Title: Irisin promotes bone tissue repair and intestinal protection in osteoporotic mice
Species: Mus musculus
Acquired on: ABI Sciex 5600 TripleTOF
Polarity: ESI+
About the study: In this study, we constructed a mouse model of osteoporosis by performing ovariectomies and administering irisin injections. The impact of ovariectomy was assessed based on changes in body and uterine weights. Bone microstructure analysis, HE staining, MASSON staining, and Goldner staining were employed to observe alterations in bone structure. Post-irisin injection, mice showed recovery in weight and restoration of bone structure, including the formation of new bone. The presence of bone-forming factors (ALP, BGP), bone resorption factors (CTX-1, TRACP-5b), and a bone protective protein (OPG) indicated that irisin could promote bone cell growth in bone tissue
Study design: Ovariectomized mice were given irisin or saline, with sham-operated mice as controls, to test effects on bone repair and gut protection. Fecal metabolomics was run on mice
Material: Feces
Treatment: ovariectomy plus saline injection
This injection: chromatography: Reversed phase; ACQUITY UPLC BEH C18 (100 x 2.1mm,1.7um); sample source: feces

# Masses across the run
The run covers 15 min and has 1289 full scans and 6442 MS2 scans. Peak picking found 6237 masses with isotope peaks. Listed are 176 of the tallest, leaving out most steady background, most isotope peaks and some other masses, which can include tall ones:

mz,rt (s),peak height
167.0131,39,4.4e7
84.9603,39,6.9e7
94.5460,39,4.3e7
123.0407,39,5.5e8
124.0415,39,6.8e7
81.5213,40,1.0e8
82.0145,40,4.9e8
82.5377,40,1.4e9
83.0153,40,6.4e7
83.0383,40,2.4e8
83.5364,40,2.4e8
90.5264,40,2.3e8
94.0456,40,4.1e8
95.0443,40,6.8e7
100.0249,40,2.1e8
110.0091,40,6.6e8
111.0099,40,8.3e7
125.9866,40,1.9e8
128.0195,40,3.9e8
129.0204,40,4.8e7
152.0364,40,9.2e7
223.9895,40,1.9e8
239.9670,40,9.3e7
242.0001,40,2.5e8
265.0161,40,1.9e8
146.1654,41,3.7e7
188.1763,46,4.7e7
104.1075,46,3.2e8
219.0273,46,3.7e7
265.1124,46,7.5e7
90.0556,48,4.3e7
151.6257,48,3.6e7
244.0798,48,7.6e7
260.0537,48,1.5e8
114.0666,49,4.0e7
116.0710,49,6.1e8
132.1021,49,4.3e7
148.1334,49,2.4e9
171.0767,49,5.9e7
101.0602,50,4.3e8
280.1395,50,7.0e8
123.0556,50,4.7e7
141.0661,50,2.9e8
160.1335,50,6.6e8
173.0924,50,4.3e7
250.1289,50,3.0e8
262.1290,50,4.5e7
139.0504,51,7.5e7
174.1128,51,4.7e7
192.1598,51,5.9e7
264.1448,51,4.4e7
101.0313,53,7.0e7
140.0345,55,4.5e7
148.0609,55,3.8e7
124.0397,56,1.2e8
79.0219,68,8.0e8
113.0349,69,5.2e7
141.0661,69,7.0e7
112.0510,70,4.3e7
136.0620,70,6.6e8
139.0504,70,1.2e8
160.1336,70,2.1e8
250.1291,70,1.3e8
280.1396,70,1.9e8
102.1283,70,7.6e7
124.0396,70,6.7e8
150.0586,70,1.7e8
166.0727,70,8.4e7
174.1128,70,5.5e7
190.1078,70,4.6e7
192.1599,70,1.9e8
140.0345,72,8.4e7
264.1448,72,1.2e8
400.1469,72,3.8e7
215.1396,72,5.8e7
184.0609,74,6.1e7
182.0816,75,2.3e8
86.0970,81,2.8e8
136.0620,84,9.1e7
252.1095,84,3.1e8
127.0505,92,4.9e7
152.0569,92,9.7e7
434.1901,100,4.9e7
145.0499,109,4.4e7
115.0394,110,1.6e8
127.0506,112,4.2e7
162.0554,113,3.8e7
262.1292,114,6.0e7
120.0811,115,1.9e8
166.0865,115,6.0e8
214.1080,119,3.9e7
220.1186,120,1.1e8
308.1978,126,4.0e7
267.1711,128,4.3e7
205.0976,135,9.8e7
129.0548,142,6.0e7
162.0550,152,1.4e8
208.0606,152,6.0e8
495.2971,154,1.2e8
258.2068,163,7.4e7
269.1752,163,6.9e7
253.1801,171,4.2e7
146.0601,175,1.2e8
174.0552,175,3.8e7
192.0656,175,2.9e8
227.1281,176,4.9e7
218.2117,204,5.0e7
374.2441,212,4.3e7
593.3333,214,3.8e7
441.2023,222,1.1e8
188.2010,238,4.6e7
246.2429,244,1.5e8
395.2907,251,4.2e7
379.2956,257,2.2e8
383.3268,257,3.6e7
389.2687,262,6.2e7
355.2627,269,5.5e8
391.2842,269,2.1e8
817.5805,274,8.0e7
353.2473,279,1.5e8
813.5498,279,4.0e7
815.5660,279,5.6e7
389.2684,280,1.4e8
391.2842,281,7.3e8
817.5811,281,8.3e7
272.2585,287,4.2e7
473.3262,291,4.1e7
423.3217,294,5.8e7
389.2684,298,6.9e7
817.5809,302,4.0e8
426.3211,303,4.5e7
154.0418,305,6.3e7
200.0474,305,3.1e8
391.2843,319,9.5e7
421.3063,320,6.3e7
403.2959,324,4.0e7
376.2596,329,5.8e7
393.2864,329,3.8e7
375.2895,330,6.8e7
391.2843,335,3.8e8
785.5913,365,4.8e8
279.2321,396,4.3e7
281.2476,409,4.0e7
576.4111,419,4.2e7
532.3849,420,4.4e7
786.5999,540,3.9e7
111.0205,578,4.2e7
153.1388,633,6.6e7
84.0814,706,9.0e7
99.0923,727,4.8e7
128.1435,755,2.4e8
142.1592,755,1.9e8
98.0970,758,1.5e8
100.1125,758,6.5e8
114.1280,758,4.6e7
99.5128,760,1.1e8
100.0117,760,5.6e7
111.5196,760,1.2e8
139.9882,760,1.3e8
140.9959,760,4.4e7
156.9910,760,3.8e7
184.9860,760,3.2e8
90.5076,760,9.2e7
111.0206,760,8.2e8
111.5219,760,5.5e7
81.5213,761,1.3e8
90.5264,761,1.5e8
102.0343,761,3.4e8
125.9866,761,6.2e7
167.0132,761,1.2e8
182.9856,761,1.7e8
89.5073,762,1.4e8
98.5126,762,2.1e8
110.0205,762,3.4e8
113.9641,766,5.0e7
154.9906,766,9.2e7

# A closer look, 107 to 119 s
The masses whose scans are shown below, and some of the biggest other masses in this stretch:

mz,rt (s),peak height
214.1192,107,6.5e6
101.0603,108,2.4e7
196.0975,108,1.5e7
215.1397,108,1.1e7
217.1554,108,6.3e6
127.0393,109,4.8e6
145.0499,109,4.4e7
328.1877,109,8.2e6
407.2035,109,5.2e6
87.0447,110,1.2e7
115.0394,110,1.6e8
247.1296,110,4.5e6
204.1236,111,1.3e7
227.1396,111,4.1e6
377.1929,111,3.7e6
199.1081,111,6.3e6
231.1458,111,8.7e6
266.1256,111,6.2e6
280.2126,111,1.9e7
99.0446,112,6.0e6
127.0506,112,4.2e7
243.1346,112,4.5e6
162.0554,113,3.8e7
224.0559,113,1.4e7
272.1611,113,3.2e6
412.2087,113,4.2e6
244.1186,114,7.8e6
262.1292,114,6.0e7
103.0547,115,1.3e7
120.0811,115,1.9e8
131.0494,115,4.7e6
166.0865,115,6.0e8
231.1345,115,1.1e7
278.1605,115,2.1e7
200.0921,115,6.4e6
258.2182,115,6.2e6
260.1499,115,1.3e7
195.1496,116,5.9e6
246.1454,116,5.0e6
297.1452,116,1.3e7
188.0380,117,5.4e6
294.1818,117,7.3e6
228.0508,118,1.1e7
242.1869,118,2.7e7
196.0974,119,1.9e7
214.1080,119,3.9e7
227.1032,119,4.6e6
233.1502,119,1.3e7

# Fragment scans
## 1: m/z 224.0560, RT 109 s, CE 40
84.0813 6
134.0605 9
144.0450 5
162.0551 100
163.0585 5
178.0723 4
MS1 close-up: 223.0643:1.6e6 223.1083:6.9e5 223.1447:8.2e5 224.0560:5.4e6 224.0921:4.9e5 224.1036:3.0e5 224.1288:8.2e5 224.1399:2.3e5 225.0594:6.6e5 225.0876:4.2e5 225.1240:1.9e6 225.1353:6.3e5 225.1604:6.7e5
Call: Likely formula C10H9NO5 ([M+H]+, ion C10H10NO5+). Estimated probability 0.87.
Ranked candidates for C10H9NO5 [M+H]+: 2,3-dihydro-3,5-dihydroxy-2-oxo-3-indoleacetic acid, O=C(O)CC1(O)C(=O)Nc2ccc(O)cc21: 45%; not listed: 55%
Peak assignments: 134.0605 = C8H8NO+ loss of C2H2O4; 144.0450 = C9H6NO+ loss of CH4O4; 162.0551 = C9H8NO2+ loss of CH2O3

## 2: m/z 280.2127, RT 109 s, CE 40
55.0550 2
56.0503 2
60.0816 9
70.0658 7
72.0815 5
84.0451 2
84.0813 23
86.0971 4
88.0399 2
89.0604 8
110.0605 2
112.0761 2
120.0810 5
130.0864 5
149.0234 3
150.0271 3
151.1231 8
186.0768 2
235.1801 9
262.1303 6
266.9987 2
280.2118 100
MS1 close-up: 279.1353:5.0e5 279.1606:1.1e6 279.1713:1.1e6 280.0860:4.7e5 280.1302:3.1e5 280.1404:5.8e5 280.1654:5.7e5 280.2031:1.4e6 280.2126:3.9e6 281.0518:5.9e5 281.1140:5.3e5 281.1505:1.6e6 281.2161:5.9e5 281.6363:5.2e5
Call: By mass alone: 151.1231 C9H15N2+, 89.0604 C4H9O2+, 86.0971 C5H12N+, 72.0815 C4H10N+, 70.0658 C4H8N+, 60.0816 C3H10N+, 56.0503 C3H6N+, 55.0550 C4H7+. No formula scored well. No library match.

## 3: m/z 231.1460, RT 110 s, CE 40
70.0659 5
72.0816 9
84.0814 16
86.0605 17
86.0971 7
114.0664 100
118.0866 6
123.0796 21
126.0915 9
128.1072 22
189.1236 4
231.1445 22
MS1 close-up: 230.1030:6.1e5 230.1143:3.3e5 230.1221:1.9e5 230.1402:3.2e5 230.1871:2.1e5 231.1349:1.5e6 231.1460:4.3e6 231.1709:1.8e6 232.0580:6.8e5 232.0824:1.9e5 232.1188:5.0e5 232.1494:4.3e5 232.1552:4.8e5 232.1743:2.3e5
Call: Likely formula C9H18N4O3 ([M+H]+, ion C9H19N4O3+). A better scan would help confirm this. Estimated probability 0.93.
Peak assignments: 70.0659 = C4H8N+; 72.0816 = C4H10N+; 84.0814 = C5H10N+; 86.0605 = C4H8NO+; 86.0971 = C5H12N+; 114.0664 = C4H8N3O+; 118.0866 = C5H12NO2+; 123.0796 = C6H9N3+•; 126.0915 = C7H12NO+; 128.1072 = C7H14NO+; 189.1236 = C8H17N2O3+ loss of CH2N2; 231.1445 = C9H19N4O3+ precursor

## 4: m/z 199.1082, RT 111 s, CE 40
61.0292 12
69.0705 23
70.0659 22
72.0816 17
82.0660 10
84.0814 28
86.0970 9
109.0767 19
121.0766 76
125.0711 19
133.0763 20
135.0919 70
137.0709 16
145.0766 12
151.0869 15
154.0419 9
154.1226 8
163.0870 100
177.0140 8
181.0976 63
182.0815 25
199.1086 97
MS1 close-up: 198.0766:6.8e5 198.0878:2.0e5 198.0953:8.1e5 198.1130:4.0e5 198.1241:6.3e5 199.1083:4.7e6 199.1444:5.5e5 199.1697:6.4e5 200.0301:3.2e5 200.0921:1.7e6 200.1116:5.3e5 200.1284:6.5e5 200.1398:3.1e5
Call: Likely formula C9H14N2O3 ([M+H]+, ion C9H15N2O3+). Estimated probability 0.94.
Ranked candidates for C9H14N2O3 [M+H]+: 2-Methyl-3-(2',3',4'-trihydroxybutyl)pyrazine, Cc1nccnc1CC(O)C(O)CO: 36%; 4-(6-methylpyrazin-2-yl)butane-1,2,3-triol, Cc1cncc(CC(O)C(O)CO)n1: 13%; not listed: 51%
Peak assignments: 61.0292 = C2H5O2+; 69.0705 = C5H9+; 70.0659 = C4H8N+; 72.0816 = C4H10N+; 82.0660 = C5H8N+; 84.0814 = C5H10N+; 86.0970 = C5H12N+; 109.0767 = C6H9N2+ loss of C3H6O3; 121.0766 = C7H9N2+ loss of C2H6O3; 125.0711 = C6H9N2O+ loss of C3H6O2; 133.0763 = C8H9N2+; 135.0919 = C8H11N2+ loss of CH2O2 + H2O; 137.0709 = C7H9N2O+ loss of C2H6O2; 145.0766 = C9H9N2+ loss of 3 H2O; 151.0869 = C8H11N2O+ loss of CH4O2; 163.0870 = C9H11N2O+ loss of 2 H2O; 181.0976 = C9H13N2O2+ loss of H2O; 182.0815 = C9H12NO3+ loss of NH3; 199.1086 = C9H15N2O3+ precursor

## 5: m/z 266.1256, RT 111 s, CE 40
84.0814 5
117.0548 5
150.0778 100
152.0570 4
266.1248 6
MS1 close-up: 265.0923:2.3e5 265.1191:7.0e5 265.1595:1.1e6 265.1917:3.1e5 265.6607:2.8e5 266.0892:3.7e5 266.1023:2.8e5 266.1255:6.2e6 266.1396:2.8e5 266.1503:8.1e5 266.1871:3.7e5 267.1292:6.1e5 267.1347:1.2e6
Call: Likely formula C11H15N5O3 ([M+H]+, ion C11H16N5O3+). Estimated probability 0.95.
Ranked candidates for C11H15N5O3 [M+H]+: N6-Methyl-deoxyadenosine, CNc1ncnc2c1ncn2C1CC(O)C(CO)O1: 22%; not listed: 78%
Peak assignments: 84.0814 = C5H10N+; 117.0548 = C5H9O3+; 150.0778 = C6H8N5+; 152.0570 = C5H6N5O+; 266.1248 = C11H16N5O3+ precursor

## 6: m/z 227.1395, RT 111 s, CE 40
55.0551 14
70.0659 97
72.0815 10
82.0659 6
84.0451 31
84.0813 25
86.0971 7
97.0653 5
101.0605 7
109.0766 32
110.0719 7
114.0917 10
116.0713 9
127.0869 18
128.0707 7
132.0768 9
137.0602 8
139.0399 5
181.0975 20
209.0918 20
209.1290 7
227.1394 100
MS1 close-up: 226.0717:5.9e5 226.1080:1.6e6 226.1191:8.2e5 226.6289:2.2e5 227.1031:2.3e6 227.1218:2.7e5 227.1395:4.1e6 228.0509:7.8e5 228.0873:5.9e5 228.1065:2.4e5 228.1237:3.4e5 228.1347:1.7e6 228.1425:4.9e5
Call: Best ion formula, uncertain: C11H19N2O3+. Estimated probability 0.77.
Peak assignments: 55.0551 = C4H7+; 70.0659 = C4H8N+; 72.0815 = C4H10N+; 82.0659 = C5H8N+; 84.0451 = C4H6NO+; 84.0813 = C5H10N+; 86.0971 = C5H12N+; 97.0653 = C6H9O+; 101.0605 = C5H9O2+; 109.0766 = C6H9N2+; 114.0917 = C6H12NO+; 116.0713 = C5H10NO2+; 127.0869 = C6H11N2O+; 128.0707 = C6H10NO2+ loss of C5H9NO; 137.0602 = C8H9O2+ loss of C3H10N2O; 139.0399 = C7H7O3+ loss of C4H12N2; 181.0975 = C9H13N2O2+ loss of C2H6O; 209.1290 = C11H17N2O2+ loss of H2O; 227.1394 = C11H19N2O3+ precursor

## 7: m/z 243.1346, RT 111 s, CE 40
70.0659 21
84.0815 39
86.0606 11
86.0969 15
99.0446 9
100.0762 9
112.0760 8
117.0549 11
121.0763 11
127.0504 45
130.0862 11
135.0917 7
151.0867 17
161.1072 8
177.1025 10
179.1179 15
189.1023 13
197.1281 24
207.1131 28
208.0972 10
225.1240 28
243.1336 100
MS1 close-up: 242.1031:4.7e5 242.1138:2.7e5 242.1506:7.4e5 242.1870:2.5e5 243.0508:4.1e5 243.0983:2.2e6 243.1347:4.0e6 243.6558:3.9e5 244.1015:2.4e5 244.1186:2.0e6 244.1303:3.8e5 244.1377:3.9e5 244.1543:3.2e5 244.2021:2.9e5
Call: Likely formula C11H18N2O4 ([M+H]+, ion C11H19N2O4+). Estimated probability 0.76.
Peak assignments: 70.0659 = C4H8N+; 84.0815 = C5H10N+; 86.0606 = C4H8NO+; 86.0969 = C5H12N+; 99.0446 = C5H7O2+; 100.0762 = C5H10NO+; 112.0760 = C6H10NO+; 117.0549 = C5H9O3+; 121.0763 = C7H9N2+; 127.0504 = C5H7N2O2+; 130.0862 = C6H12NO2+; 135.0917 = C8H11N2+; 151.0867 = C8H11N2O+ loss of C3H8O3; 161.1072 = C10H13N2+; 177.1025 = C10H13N2O+; 179.1179 = C10H15N2O+ loss of CH2O2 + H2O; 189.1023 = C11H13N2O+ loss of 3 H2O; 207.1131 = C11H15N2O2+ loss of 2 H2O; 208.0972 = C11H14NO3+ loss of H2O + NH3; 225.1240 = C11H17N2O3+ loss of H2O; 243.1336 = C11H19N2O4+ precursor

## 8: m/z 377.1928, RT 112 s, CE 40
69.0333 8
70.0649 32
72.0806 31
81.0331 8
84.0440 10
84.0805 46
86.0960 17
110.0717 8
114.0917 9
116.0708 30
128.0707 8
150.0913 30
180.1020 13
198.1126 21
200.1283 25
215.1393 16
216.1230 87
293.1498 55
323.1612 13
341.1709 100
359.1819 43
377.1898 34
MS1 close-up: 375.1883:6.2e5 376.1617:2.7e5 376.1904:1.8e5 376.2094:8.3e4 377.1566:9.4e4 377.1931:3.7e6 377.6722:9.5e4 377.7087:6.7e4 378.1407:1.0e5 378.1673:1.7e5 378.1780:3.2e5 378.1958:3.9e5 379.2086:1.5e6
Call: Likely formula C16H28N2O8 ([M+H]+, ion C16H29N2O8+). Estimated probability 0.89. Class: Carboxylic acids and derivatives.
Ranked candidates for C16H28N2O8 [M+H]+: CC(C)C(NCC(=O)C(O)C(O)C(O)CO)C(=O)N1CCCC1C(=O)O (in silico): 9%; CC(C)C(NCC1(O)OC(CO)C(O)C1O)C(=O)N1CCCC1C(=O)O (in silico): 5%; not listed: 86%
Peak assignments: 69.0333 = C4H5O+; 70.0649 = C4H8N+; 72.0806 = C4H10N+; 81.0331 = C5H5O+; 84.0440 = C4H6NO+; 84.0805 = C5H10N+; 86.0960 = C5H12N+; 114.0917 = C6H12NO+; 116.0708 = C5H10NO2+; 128.0707 = C6H10NO2+; 150.0913 = C9H12NO+; 180.1020 = C10H14NO2+; 198.1126 = C10H16NO3+; 200.1283 = C10H18NO3+; 215.1393 = C10H19N2O3+; 216.1230 = C10H18NO4+; 293.1498 = C15H21N2O4+; 323.1612 = C16H23N2O5+ loss of 3 H2O; 341.1709 = C16H25N2O6+ loss of 2 H2O; 359.1819 = C16H27N2O7+ loss of H2O; 377.1898 = C16H29N2O8+ precursor

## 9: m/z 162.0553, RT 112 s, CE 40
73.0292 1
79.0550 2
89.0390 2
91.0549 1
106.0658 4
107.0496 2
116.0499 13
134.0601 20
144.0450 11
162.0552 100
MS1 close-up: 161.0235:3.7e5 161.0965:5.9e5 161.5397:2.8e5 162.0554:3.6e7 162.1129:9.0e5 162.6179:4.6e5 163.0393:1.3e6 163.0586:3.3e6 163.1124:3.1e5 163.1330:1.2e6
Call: Composition C9H8NO2+; not identified further. Estimated probability 1.00. Class: Quinolines and derivatives.
Peak assignments: 73.0292 = C3H5O2+ loss of C6H3N; 79.0550 = C6H7+ loss of C3HNO2; 89.0390 = C7H5+ loss of C2H3NO2; 91.0549 = C7H7+ loss of C2HNO2; 106.0658 = C7H8N+ loss of C2O2; 107.0496 = C7H7O+ loss of C2HNO; 116.0499 = C8H6N+ loss of CH2O2; 134.0601 = C8H8NO+ loss of CO; 144.0450 = C9H6NO+ loss of H2O; 162.0552 = C9H8NO2+ precursor

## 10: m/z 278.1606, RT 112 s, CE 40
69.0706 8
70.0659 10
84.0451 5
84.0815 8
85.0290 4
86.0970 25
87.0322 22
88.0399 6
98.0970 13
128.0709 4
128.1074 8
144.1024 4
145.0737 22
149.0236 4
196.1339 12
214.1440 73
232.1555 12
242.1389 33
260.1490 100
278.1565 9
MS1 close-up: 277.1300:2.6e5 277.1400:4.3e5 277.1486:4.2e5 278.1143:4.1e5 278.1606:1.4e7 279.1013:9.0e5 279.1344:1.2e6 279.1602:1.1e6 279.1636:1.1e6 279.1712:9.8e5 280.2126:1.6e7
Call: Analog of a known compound (CC(C)(C)C(N)C(=O)OCC(=O)C(O)C(O)C(O)CO); mass difference -15.9949, -O. (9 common, 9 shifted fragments) Formula C12H23NO6, [M+H]+. The formula is firmer than the structure.
Peak assignments: 69.0706 = C5H9+; 84.0451 = C4H6NO+; 84.0815 = C5H10N+; 85.0290 = C4H5O2+; 86.0970 = C5H12N+; 98.0970 = C6H12N+; 128.1074 = C7H14NO+; 144.1024 = C7H14NO2+; 196.1339 = C11H18NO2+; 214.1440 = C11H20NO3+ loss of CH2O2 + H2O; 232.1555 = C11H22NO4+ loss of CH2O2; 242.1389 = C12H20NO4+ loss of 2 H2O; 260.1490 = C12H22NO5+ loss of H2O

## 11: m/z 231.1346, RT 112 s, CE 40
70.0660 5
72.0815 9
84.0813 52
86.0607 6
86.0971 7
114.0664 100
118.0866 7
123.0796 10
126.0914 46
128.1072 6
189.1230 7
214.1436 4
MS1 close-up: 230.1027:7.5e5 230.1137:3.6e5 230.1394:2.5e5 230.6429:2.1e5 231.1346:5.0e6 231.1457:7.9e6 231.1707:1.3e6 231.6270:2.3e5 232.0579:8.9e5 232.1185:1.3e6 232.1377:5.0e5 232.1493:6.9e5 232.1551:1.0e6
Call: Composition C10H19N2O4+; not identified further. The spectrum may be mixed.

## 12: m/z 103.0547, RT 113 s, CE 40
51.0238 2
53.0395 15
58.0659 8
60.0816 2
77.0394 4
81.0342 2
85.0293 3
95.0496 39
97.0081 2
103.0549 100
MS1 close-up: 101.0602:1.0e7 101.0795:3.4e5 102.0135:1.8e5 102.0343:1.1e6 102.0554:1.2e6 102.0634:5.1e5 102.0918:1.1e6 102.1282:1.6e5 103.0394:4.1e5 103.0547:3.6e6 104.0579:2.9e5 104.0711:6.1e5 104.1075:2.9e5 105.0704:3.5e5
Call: Composition C8H7+; not identified further. May be an in-source fragment.

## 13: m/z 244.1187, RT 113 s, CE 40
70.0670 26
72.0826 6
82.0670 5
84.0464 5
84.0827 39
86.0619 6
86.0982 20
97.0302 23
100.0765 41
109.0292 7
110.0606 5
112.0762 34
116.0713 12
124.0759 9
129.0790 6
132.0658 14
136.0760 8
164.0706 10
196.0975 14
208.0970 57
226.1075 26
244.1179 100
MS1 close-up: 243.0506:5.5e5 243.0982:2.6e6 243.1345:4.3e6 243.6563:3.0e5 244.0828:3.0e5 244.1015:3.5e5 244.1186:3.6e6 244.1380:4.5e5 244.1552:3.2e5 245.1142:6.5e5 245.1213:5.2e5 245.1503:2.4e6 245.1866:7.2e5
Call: Composition C11H18NO5+; not identified further. Estimated probability 0.99.
Ranked candidates for C11H19NO6 [M+H-H2O]+: O=C1CCCCN1CC1(O)OC(CO)C(O)C1O (in silico): 9%; O=C1CCCCN1CC1(O)OCC(O)C(O)C1O (in silico): 4%; not listed: 87%
Peak assignments: 100.0765 = C5H10NO+; 109.0292 = C6H5O2+; 110.0606 = C6H8NO+; 112.0762 = C6H10NO+; 116.0713 = C5H10NO2+; 124.0759 = C7H10NO+; 132.0658 = C5H10NO3+; 136.0760 = C8H10NO+; 164.0706 = C9H10NO2+; 196.0975 = C10H14NO3+ loss of CH4O2; 208.0970 = C11H14NO3+ loss of 2 H2O; 226.1075 = C11H16NO4+ loss of H2O; 244.1179 = C11H18NO5+ precursor

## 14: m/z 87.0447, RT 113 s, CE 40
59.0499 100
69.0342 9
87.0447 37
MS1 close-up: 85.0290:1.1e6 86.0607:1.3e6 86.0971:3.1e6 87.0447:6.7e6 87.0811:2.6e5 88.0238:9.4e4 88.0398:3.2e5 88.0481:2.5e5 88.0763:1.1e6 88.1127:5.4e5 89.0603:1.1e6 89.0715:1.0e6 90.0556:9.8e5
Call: Composition C4H7O2+; not identified further. Estimated probability 0.91.
Ranked candidates for C4H6O2 [M+H]+: CC(=O)C(C)=O: 14%; 2-methoxycyclopropan-1-one, COC1CC1=O: 7%; 3,3-dimethyloxiran-2-one, CC1(C)OC1=O: 7%; 3-methoxyprop-1-yn-1-ol, COCC#CO: 6%; 2-ethoxyethynol, CCOC#CO: 4%; not listed: 62%
Peak assignments: 59.0499 = C3H7O+ loss of CO; 69.0342 = C4H5O+ loss of H2O; 87.0447 = C4H7O2+ precursor

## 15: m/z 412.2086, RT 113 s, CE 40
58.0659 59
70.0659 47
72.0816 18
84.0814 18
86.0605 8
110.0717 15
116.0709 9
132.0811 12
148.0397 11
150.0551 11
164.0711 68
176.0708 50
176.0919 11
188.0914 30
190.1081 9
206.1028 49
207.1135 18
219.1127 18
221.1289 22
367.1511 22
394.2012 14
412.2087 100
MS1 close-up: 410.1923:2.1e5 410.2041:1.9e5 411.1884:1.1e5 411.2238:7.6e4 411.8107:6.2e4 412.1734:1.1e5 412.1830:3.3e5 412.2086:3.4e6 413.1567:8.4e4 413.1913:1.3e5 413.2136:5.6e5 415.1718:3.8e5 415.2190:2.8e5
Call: Mass differences fit C2H7N to 367.1511. Ranked ion formulas (unconfirmed): C19H30N3O7+ 0.73. The first would be C19H29N3O7 as [M+H]+. Under C19H30N3O7+: fragments: 367.1511 C17H23N2O7+, 221.1289 C12H17N2O2+, 219.1127 C12H15N2O2+, 207.1135 C11H15N2O2+, 206.1028 C8H16NO5+, 190.1081 C8H16NO4+, 176.0919 C7H14NO4+, 176.0708 C10H10NO2+, 164.0711 C9H10NO2+, 150.0551 C8H8NO2+, 148.0397 C8H6NO2+, 132.0811 C9H10N+, 116.0709 C5H10NO2+, 110.0717 C5H8N3+, 86.0605 C4H8NO+, 84.0814 C5H10N+, 72.0816 C4H10N+, 70.0659 C4H8N+, 58.0659 C3H8N+. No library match.

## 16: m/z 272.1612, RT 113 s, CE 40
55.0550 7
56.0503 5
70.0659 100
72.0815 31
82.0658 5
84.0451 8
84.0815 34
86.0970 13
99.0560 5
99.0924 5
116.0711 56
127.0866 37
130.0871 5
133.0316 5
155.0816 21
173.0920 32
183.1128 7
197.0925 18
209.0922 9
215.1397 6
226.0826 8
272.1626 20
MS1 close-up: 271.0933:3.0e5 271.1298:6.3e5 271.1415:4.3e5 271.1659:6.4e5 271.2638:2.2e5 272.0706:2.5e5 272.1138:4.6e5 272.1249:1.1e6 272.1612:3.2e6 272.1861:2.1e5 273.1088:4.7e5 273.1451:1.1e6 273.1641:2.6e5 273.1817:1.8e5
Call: Likely formula C12H21N3O4 ([M+H]+, ion C12H22N3O4+). Estimated probability 0.95.
Ranked candidates for C12H21N3O4 [M+H]+: Val-Gly-Pro, CC(C)C(N)C(=O)NCC(=O)N1CCCC1C(=O)O: 17%; Gly-Val-Pro, CC(C)C(NC(=O)CN)C(=O)N1CCCC1C(=O)O: 7%; not listed: 76%
Peak assignments: 55.0550 = C4H7+; 56.0503 = C3H6N+; 70.0659 = C4H8N+; 72.0815 = C4H10N+; 82.0658 = C5H8N+; 84.0451 = C4H6NO+; 84.0815 = C5H10N+; 86.0970 = C5H12N+; 99.0560 = C4H7N2O+; 99.0924 = C5H11N2+; 116.0711 = C5H10NO2+; 127.0866 = C6H11N2O+; 130.0871 = C6H12NO2+; 155.0816 = C7H11N2O2+; 173.0920 = C7H13N2O3+ loss of C5H9NO; 183.1128 = C9H15N2O2+ loss of C3H7NO2; 197.0925 = C9H13N2O3+ loss of C3H9NO; 209.0922 = C10H13N2O3+; 215.1397 = C10H19N2O3+ loss of C2H3NO; 272.1626 = C12H22N3O4+ precursor

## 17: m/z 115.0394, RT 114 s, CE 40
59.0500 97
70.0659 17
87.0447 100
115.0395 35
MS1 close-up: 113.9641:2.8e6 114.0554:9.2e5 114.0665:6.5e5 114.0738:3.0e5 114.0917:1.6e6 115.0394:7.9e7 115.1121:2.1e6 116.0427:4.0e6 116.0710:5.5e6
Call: Formula only (level 4): ion C5H7O3+; adduct uncertain.
Peak assignments: 59.0500 = C3H7O+ loss of C2O2; 87.0447 = C4H7O2+ loss of CO; 115.0395 = C5H7O3+ precursor

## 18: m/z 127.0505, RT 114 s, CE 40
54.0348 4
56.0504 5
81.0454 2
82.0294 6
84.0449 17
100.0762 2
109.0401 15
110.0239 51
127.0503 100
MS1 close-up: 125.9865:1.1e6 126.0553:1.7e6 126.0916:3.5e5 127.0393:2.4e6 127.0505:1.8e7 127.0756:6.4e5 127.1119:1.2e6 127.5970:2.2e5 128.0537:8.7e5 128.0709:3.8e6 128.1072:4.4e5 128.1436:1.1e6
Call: [M+H]+, C5H6N2O2, Cc1c[nH]c(=O)[nH]c1=O, Thymine [level 2].
Peak assignments: 54.0348 = C3H4N+ loss of C2H3NO2; 56.0504 = C3H6N+ loss of C2HNO2; 81.0454 = C4H5N2+ loss of CH2O2; 82.0294 = C4H4NO+ loss of CH3NO; 84.0449 = C4H6NO+ loss of HNCO; 109.0401 = C5H5N2O+ loss of H2O; 110.0239 = C5H4NO2+ loss of NH3; 127.0503 = C5H7N2O2+ precursor

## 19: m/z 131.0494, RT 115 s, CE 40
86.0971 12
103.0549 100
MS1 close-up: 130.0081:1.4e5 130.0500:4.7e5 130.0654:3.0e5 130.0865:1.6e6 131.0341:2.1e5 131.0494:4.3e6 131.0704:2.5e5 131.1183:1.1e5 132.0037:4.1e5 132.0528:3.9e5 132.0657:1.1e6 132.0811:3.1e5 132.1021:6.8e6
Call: Mass differences fit CO to 103.0549. By mass alone: 103.0549 C8H7+. No formula scored well. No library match.

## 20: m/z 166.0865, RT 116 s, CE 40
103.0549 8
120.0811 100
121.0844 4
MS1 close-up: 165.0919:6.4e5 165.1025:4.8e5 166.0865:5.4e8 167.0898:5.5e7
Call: Neutral formula C9H11NO2 ([M+H]+); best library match Phenylalanine, SMILES c1cccc(CC(N)C(=O)O)c1. (Organic acids and derivatives > Carboxylic acids and derivatives).
Peak assignments: 103.0549 = C8H7+ loss of CH5NO2; 120.0811 = C8H10N+ loss of CH2O2

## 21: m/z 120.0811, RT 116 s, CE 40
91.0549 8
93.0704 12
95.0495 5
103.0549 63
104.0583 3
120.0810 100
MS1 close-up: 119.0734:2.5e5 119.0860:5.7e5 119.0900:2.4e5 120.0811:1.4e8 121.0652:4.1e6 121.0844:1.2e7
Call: Elutes with scan 20, which has this ion among its fragments, so it may be a piece broken off in the ion source. From this scan alone: Composition C8H10N+; not identified further. May be an in-source fragment. Estimated probability 1.00.
Peak assignments: 91.0549 = C7H7+ loss of CH3N; 93.0704 = C7H9+ loss of HCN; 103.0549 = C8H7+ loss of NH3; 120.0810 = C8H10N+ precursor

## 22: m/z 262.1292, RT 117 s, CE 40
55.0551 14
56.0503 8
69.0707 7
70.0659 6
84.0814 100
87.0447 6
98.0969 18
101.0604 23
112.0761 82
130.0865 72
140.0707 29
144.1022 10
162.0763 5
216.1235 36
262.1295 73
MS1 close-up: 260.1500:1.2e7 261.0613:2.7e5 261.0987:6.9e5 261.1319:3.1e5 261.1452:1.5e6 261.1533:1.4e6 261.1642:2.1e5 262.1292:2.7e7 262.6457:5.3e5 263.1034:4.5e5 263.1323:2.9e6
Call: Likely formula C11H19NO6 ([M+H]+, ion C11H20NO6+). Estimated probability 0.97. Class: Carboxylic acids and derivatives.
Peak assignments: 55.0551 = C4H7+; 56.0503 = C3H6N+; 69.0707 = C5H9+; 70.0659 = C4H8N+; 84.0814 = C5H10N+; 87.0447 = C4H7O2+; 98.0969 = C6H12N+; 101.0604 = C5H9O2+; 112.0761 = C6H10NO+; 130.0865 = C6H12NO2+; 140.0707 = C7H10NO2+; 144.1022 = C7H14NO2+; 162.0763 = C6H12NO4+; 216.1235 = C10H18NO4+ loss of CH2O2; 262.1295 = C11H20NO6+ precursor

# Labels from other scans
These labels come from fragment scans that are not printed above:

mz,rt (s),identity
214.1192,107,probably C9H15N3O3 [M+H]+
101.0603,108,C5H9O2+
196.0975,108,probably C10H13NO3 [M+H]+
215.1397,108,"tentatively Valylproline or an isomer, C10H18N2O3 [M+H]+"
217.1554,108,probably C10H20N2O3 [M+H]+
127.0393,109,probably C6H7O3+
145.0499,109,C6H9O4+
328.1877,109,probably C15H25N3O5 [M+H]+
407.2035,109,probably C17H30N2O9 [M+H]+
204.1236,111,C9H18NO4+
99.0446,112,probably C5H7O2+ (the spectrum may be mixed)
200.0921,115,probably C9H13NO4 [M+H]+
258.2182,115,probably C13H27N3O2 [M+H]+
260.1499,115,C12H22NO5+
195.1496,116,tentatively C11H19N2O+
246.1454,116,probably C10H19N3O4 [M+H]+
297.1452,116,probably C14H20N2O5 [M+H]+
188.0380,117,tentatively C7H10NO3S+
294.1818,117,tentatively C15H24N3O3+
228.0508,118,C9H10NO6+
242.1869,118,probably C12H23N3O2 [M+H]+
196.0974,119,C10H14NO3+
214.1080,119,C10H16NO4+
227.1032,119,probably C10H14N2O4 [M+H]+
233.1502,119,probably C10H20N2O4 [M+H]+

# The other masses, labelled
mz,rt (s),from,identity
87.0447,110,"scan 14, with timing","C4H7O2+, probably an in-source fragment of the molecule that gives 115.0394 (C5H7O3+)"
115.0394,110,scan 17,C5H7O3+
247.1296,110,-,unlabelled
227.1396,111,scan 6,tentatively C11H19N2O3+
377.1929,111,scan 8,probably C16H28N2O8 [M+H]+
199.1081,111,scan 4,probably C9H14N2O3 [M+H]+
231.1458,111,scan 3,probably C9H18N4O3 [M+H]+
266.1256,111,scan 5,probably C11H15N5O3 [M+H]+
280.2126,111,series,"probably a PEG-type polymer or detergent, one of a series with steps of C2H4O"
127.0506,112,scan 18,"putatively Thymine, C5H6N2O2 [M+H]+"
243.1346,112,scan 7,probably C11H18N2O4 [M+H]+
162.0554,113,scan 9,C9H8NO2+
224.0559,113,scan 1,probably C10H9NO5 [M+H]+
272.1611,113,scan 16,probably C12H21N3O4 [M+H]+
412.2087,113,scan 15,unlabelled
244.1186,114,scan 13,C11H18NO5+
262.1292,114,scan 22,probably C11H19NO6 [M+H]+
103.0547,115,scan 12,probably C8H7+
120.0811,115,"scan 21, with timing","C8H10N+, probably an in-source fragment of the molecule that gives 166.0865 (putatively Phenylalanine)"
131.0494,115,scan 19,unlabelled
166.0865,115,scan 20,"putatively Phenylalanine, C9H11NO2 [M+H]+"
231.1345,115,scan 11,probably C10H19N2O4+ (the spectrum may be mixed)
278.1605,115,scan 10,probably C12H23NO6 [M+H]+

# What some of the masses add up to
- At 115 s, 2 masses probably come from one molecule, putatively Phenylalanine (C9H11NO2): 166.0865 [M+H]+ and 120.0811 fragment.